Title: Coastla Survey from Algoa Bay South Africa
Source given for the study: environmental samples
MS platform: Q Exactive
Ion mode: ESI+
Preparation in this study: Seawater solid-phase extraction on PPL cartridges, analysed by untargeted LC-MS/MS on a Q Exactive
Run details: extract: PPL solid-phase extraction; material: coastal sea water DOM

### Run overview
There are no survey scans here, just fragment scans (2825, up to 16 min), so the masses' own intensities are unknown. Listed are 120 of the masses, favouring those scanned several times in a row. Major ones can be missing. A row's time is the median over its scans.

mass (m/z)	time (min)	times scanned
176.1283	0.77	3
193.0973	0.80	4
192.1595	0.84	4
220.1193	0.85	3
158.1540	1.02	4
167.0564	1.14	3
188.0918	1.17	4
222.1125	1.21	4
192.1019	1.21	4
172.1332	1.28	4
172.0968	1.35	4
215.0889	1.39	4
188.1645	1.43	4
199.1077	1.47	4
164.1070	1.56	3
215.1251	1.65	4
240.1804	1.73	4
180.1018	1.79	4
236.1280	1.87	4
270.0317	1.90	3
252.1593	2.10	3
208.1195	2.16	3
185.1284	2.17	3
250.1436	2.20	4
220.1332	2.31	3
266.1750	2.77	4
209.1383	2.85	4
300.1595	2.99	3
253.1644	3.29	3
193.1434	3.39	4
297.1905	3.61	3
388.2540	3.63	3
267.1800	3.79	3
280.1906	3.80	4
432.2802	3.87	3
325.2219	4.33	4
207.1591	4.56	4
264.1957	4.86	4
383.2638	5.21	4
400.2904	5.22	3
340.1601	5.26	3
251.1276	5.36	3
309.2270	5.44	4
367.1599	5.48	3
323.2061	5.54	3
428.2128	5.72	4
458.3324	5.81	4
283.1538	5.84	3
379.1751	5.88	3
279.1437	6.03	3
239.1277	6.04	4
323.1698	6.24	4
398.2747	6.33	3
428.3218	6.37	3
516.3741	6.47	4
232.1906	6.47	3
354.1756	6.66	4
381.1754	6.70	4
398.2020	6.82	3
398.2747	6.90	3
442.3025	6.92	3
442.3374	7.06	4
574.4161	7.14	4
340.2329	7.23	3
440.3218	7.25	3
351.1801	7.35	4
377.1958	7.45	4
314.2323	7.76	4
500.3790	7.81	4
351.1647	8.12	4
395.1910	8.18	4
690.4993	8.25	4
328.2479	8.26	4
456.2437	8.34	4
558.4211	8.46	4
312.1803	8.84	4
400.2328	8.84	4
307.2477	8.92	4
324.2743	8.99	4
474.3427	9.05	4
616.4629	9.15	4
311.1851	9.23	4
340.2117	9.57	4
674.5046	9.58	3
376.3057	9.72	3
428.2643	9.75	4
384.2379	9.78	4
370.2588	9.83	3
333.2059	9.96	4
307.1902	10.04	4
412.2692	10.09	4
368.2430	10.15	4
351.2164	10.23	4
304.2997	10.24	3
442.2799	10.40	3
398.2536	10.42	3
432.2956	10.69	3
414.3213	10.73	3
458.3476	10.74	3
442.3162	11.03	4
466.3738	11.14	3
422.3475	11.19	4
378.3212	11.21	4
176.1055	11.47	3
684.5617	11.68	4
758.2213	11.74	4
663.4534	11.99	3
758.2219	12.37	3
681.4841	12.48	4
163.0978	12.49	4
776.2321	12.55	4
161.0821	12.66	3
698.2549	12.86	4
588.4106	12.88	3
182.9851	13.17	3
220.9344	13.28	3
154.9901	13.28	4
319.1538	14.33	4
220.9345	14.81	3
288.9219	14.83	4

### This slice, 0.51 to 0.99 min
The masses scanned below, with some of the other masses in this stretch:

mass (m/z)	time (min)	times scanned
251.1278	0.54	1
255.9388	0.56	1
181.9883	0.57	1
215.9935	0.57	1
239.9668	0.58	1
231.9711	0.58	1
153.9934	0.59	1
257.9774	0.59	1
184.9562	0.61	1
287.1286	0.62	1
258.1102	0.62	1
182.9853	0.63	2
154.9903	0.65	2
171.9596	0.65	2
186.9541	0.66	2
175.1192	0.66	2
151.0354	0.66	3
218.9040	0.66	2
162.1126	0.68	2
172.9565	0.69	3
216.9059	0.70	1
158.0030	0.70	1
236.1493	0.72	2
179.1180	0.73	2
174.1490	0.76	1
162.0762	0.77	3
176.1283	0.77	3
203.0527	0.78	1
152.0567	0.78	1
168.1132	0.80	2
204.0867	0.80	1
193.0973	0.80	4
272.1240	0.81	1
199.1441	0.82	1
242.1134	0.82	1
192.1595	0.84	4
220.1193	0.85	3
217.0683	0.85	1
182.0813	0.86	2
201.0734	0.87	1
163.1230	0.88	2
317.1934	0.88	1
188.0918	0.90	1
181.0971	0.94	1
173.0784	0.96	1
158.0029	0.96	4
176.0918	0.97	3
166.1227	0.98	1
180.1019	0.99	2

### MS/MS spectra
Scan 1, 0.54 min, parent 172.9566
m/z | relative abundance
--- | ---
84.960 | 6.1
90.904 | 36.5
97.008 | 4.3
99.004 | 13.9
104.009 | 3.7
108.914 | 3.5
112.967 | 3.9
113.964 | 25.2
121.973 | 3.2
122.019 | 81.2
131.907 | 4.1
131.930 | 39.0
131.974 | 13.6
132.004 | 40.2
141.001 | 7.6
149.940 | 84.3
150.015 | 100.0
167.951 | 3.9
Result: Probably not a sample metabolite as such: iron adduct ion, FeC4H6N2Cl+. This scan alone may not settle the call.

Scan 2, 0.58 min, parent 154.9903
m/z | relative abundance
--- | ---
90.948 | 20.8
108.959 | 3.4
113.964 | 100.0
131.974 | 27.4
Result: Likely inorganic or metal-containing ion.

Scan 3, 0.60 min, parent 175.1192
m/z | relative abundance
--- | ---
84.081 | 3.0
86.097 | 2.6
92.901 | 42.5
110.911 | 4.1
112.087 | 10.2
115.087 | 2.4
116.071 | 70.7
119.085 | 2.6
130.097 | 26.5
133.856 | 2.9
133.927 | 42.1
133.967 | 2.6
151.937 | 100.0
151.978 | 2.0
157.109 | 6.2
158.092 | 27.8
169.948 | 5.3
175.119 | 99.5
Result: C6H15N4O2+; most likely C6H14N4O2 as [M+H]+. No structure assigned.

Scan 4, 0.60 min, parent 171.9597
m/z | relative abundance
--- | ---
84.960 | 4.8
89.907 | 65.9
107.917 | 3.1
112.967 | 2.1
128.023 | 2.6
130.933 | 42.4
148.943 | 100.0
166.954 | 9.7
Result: Likely inorganic or metal-containing ion.

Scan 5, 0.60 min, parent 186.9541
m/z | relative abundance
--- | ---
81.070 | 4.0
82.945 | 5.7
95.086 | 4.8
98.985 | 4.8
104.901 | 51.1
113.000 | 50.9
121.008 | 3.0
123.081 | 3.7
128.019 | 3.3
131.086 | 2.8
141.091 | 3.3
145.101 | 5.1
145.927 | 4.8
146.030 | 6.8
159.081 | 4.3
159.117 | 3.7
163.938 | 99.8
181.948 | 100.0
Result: Likely inorganic or metal-containing ion.

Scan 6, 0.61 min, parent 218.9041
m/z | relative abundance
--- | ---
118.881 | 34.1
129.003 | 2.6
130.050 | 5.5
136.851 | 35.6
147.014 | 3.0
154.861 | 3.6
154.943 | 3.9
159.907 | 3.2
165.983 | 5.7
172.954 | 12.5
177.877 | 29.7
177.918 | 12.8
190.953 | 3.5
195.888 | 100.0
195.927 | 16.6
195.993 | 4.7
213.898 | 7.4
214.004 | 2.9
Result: Likely inorganic or metal-containing ion.

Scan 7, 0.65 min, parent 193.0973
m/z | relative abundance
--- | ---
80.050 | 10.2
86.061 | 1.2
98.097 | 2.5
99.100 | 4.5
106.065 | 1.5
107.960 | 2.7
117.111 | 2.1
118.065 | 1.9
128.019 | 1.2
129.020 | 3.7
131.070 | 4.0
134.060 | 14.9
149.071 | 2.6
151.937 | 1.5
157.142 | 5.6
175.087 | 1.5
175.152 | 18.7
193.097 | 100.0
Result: Best ion formula, uncertain: C10H13N2O2+.

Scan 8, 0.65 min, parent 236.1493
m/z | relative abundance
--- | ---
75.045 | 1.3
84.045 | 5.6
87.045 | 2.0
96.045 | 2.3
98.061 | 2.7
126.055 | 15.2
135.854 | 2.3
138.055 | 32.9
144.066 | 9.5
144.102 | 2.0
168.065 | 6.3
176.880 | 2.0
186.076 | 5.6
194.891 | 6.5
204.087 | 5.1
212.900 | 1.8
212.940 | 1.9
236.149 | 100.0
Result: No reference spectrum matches. No confident formula. Low-mass fragments fit 144.102 C7H14NO2+.

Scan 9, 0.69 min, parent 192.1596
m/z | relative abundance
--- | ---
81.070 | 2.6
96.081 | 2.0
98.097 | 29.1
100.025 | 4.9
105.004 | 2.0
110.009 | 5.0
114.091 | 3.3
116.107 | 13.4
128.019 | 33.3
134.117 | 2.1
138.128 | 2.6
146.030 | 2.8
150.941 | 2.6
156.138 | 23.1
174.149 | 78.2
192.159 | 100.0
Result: Likely Triisopropanolamine, CC(O)CN(CC(C)O)CC(C)O (C9H21NO3, [M+H]+). Class: Organonitrogen compounds.
Structure candidates for C9H21NO3 [M+H]+, most likely first:
- Triisopropanolamine, CC(O)CN(CC(C)O)CC(C)O 0.73
- none of these 0.27
Peak assignments:
- 98.097 = C6H12N+
- 114.091 = C6H12NO+
- 116.107 = C6H14NO+ loss of C3H8O2
- 156.138 = C9H18NO+ loss of 2 H2O
- 174.149 = C9H20NO2+ loss of H2O
- 192.159 = C9H22NO3+ precursor

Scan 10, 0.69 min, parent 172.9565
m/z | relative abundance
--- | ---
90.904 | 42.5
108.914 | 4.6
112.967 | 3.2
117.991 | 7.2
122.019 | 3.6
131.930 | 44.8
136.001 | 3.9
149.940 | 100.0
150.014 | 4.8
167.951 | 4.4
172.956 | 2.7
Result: Likely inorganic or metal-containing ion.

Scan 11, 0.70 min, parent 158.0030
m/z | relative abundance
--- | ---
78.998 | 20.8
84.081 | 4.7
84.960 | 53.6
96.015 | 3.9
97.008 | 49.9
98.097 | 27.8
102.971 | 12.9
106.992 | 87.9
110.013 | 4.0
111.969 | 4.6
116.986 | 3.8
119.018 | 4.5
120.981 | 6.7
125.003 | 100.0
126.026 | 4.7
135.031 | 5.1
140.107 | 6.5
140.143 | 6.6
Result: Probably not a sample metabolite as such: calcium adduct ion, CaC6H4N3+.

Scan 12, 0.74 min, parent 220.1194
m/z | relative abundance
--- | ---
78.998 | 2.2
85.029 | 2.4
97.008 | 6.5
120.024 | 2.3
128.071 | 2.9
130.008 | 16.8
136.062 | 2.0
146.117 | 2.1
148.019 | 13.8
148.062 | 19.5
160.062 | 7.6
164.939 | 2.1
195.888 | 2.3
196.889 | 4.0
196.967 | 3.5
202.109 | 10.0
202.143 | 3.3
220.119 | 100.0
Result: Best ion formula, uncertain: C10H14N5O+. This scan alone may not settle the call.

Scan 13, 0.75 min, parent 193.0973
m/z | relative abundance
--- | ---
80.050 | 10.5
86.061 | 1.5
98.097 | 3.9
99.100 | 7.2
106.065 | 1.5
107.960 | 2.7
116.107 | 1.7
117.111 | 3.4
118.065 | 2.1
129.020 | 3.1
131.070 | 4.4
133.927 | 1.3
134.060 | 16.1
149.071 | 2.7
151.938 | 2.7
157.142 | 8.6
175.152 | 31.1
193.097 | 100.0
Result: Best ion formula, uncertain: C10H13N2O2+.

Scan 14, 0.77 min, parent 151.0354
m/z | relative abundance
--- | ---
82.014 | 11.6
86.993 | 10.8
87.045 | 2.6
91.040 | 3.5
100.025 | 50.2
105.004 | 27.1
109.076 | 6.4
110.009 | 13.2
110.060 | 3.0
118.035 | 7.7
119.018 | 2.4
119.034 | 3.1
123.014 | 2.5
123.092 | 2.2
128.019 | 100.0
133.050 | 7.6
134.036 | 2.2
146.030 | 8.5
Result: Probably not a sample metabolite as such: magnesium adduct ion, MgC5H7N2O2+.

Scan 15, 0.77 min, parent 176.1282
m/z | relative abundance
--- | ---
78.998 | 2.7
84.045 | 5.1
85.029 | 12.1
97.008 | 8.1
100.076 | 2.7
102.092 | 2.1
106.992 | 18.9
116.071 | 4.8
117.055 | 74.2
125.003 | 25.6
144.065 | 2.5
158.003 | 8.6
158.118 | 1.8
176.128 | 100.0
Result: Ion formula C8H18NO3+; adduct and structure open.
Structure candidates for C8H18NO3 [M]+, most likely first:
- [(2R)-2-hydroxy-4-methoxy-4-oxobutyl]-trimethylazanium, COC(=O)CC(O)C[N+](C)(C)C 0.30
- none of these 0.70
Peak assignments:
- 84.045 = C4H6NO+
- 85.029 = C4H5O2+
- 116.071 = C5H10NO2+ loss of C3H8O
- 117.055 = C5H9O3+ loss of C3H9N
- 176.128 = C8H18NO3+ precursor

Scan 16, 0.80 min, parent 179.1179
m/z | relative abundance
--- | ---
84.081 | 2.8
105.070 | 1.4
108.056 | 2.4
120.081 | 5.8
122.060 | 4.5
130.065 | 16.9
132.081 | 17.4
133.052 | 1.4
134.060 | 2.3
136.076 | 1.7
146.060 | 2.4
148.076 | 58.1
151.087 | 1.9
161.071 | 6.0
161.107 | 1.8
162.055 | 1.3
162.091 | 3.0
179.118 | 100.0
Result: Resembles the [M+H]+ spectrum of alline (CN1CCC2(O)c3ccccc3NC12, m/z 191.1179); the precursor differs by -C. Likely C10H14N2O, observed as [M+H]+. The formula is firmer than the structure.
Peak assignments:
- 120.081 = C8H10N+ loss of C2H5NO
- 122.060 = C7H8NO+ loss of C3H7N
- 130.065 = C9H8N+
- 132.081 = C9H10N+ loss of CH5NO
- 134.060 = C8H8NO+ loss of C2H7N
- 136.076 = C8H10NO+ loss of C2H5N
- 148.076 = C9H10NO+ loss of CH5N
- 161.107 = C10H13N2+ loss of H2O
- 179.118 = C10H15N2O+ precursor

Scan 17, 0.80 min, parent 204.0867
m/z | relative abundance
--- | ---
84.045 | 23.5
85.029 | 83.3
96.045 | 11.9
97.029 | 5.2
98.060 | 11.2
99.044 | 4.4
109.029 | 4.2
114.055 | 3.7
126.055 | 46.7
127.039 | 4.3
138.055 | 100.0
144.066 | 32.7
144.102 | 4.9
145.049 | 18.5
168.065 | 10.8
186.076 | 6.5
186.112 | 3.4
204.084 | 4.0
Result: Tentatively N-acetylglucosamine, CC(=O)NC1C(O)OC(CO)C(O)C1O (C8H15NO6, [M+H-H2O]+). Class: Organooxygen compounds.
Structure candidates, most likely first:
- N-acetylglucosamine, CC(=O)NC1C(O)OC(CO)C(O)C1O as [M+H-H2O]+ 0.56
- N-Acetyl-glucopyranosylamine, CC(=O)NC1OC(CO)C(O)C(O)C1O as [M+H-H2O]+ 0.09
- CC1=NC2C(O1)OC(CO)C(O)C2O as [M+H]+ 0.03
- none of these 0.32
Peak assignments:
- 84.045 = C4H6NO+
- 85.029 = C4H5O2+
- 96.045 = C5H6NO+
- 97.029 = C5H5O2+
- 98.060 = C5H8NO+
- 99.044 = C5H7O2+
- 109.029 = C6H5O2+
- 126.055 = C6H8NO2+ loss of C2H6O3
- 127.039 = C6H7O3+ loss of C2H7NO2
- 138.055 = C7H8NO2+
- 144.066 = C6H10NO3+ loss of C2H4O2
- 145.049 = C6H9O4+ loss of C2H5NO
- 168.065 = C8H10NO3+ loss of 2 H2O
- 186.076 = C8H12NO4+ loss of H2O

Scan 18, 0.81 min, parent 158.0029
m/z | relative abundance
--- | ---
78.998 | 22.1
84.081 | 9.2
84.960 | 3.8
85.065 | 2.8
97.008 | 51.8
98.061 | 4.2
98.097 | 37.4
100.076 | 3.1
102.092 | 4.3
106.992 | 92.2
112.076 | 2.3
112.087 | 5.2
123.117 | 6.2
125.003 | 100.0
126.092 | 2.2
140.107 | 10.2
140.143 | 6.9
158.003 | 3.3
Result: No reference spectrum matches. No confident formula.

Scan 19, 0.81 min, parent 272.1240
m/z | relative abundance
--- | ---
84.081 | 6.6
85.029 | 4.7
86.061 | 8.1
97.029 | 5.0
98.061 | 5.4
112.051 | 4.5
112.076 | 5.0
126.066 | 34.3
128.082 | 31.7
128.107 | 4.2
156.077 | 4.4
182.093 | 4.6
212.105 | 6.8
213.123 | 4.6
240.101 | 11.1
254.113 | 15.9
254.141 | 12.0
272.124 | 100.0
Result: Best ion formula, uncertain: C11H18N3O5+.
Peak assignments:
- 84.081 = C5H10N+
- 85.029 = C4H5O2+
- 86.061 = C4H8NO+
- 97.029 = C5H5O2+
- 98.061 = C5H8NO+
- 112.051 = C4H6N3O+
- 112.076 = C6H10NO+
- 126.066 = C5H8N3O+
- 128.082 = C5H10N3O+
- 128.107 = C7H14NO+
- 156.077 = C6H10N3O2+
- 182.093 = C8H12N3O2+ loss of C3H6O3
- 213.123 = C10H17N2O3+ loss of CHNO2
- 254.113 = C11H16N3O4+ loss of H2O
- 272.124 = C11H18N3O5+ precursor

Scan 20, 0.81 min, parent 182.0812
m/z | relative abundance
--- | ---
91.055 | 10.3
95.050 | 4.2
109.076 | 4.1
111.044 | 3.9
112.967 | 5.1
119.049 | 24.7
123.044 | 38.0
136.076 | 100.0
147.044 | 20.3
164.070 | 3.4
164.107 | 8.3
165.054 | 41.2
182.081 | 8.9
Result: [M+H]+ of Tyrosine (C9H11NO3); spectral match. NC(Cc1ccc(O)cc1)C(=O)O A positional isomer or stereoisomer could give the same spectrum. Compound class: Carboxylic acids and derivatives.
Peak assignments:
- 91.055 = C7H7+ loss of C2H5NO3
- 95.050 = C6H7O+ loss of C3H5NO2
- 119.049 = C8H7O+ loss of CH5NO2
- 123.044 = C7H7O2+ loss of C2H5NO
- 136.076 = C8H10NO+ loss of CH2O2
- 147.044 = C9H7O2+ loss of H2O + NH3
- 165.054 = C9H9O3+ loss of NH3
- 182.081 = C9H12NO3+ precursor

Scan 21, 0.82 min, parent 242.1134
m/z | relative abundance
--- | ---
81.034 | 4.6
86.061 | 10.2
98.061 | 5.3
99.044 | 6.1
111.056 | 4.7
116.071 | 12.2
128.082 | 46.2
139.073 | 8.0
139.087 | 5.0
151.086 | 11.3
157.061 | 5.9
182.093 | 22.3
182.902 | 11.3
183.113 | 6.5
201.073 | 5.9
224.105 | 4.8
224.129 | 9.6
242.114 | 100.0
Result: C10H16N3O4+; most likely C10H15N3O4 as [M+H]+. No structure assigned.
Peak assignments:
- 81.034 = C5H5O+
- 86.061 = C4H8NO+
- 98.061 = C5H8NO+
- 99.044 = C5H7O2+
- 111.056 = C5H7N2O+
- 116.071 = C5H10NO2+
- 128.082 = C5H10N3O+
- 139.087 = C7H11N2O+
- 151.086 = C8H11N2O+ loss of C2H5NO3
- 157.061 = C6H9N2O3+ loss of C4H7NO
- 182.093 = C8H12N3O2+ loss of C2H4O2
- 183.113 = C9H15N2O2+ loss of CHNO2
- 242.114 = C10H16N3O4+ precursor

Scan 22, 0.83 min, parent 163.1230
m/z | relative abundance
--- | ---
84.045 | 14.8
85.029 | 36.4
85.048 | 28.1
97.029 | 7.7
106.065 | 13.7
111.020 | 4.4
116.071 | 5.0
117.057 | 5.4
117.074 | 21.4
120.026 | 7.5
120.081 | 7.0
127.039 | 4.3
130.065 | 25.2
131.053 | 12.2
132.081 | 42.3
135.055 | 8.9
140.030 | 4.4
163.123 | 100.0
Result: Tentatively Metanicotine, CNCCC=Cc1cccnc1 (C10H14N2, [M+H]+).

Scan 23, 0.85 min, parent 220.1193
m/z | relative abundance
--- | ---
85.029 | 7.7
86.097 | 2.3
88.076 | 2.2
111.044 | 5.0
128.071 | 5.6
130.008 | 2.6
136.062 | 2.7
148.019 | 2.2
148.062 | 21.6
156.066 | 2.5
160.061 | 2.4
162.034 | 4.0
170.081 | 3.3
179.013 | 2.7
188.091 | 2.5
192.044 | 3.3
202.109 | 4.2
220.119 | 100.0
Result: Best ion formula, uncertain: C10H14N5O+. This scan alone may not settle the call.

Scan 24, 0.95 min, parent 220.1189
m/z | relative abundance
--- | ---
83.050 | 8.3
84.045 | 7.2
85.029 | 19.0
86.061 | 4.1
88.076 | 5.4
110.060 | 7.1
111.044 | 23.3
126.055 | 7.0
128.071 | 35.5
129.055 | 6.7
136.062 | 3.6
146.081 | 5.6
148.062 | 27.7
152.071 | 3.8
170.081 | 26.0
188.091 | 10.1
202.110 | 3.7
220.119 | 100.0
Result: C9H18NO5+; most likely C9H17NO5 as [M+H]+. No structure assigned. Class: Organooxygen compounds.
Peak assignments:
- 83.050 = C5H7O+
- 84.045 = C4H6NO+
- 85.029 = C4H5O2+
- 86.061 = C4H8NO+
- 88.076 = C4H10NO+
- 110.060 = C6H8NO+
- 111.044 = C6H7O2+
- 126.055 = C6H8NO2+
- 128.071 = C6H10NO2+ loss of C3H8O3
- 129.055 = C6H9O3+ loss of C3H9NO2
- 146.081 = C6H12NO3+ loss of C3H6O2
- 152.071 = C8H10NO2+
- 170.081 = C8H12NO3+
- 188.091 = C8H14NO4+ loss of CH4O
- 220.119 = C9H18NO5+ precursor

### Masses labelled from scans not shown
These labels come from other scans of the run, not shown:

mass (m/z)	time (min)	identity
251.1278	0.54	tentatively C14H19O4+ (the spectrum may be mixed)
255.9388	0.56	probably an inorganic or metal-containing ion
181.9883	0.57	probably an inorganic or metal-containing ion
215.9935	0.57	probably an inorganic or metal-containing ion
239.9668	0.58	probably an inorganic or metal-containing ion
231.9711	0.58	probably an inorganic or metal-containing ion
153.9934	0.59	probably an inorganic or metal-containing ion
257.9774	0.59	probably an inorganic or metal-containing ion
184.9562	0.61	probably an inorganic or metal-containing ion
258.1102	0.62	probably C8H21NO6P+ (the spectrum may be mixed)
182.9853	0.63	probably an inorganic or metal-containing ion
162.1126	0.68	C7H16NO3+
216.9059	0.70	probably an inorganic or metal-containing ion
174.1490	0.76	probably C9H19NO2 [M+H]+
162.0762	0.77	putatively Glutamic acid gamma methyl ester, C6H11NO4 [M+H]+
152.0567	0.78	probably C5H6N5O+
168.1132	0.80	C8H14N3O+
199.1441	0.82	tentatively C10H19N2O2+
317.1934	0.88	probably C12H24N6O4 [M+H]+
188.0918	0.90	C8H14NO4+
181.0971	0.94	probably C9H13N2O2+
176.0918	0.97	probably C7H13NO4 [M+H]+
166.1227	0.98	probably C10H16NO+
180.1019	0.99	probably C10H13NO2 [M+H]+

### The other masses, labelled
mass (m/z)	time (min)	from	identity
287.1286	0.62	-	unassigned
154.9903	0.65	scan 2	probably an inorganic or metal-containing ion
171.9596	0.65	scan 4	probably an inorganic or metal-containing ion
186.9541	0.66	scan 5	probably an inorganic or metal-containing ion
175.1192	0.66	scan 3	probably C6H14N4O2 [M+H]+
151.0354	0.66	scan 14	probably a magnesium adduct ion
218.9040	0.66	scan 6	probably an inorganic or metal-containing ion
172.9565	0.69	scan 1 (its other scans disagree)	probably an iron adduct ion
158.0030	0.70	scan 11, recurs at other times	probably a calcium adduct ion (perhaps background, or a peak's tail)
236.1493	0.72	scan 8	unassigned
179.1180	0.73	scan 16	probably C10H14N2O [M+H]+
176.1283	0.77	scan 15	C8H18NO3+
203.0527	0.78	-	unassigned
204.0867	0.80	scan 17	tentatively N-acetylglucosamine, C8H15NO6 [M+H-H2O]+
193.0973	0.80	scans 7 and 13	tentatively C10H13N2O2+
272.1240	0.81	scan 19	tentatively C11H18N3O5+
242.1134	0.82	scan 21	probably C10H15N3O4 [M+H]+
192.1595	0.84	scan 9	likely Triisopropanolamine, C9H21NO3 [M+H]+, usually a lab contaminant
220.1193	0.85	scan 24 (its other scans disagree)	probably C9H17NO5 [M+H]+
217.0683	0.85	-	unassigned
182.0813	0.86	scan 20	putatively Tyrosine, C9H11NO3 [M+H]+
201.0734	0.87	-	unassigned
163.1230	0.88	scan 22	tentatively Metanicotine, C10H14N2 [M+H]+
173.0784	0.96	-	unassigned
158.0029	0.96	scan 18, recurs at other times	unassigned (perhaps background, or a peak's tail)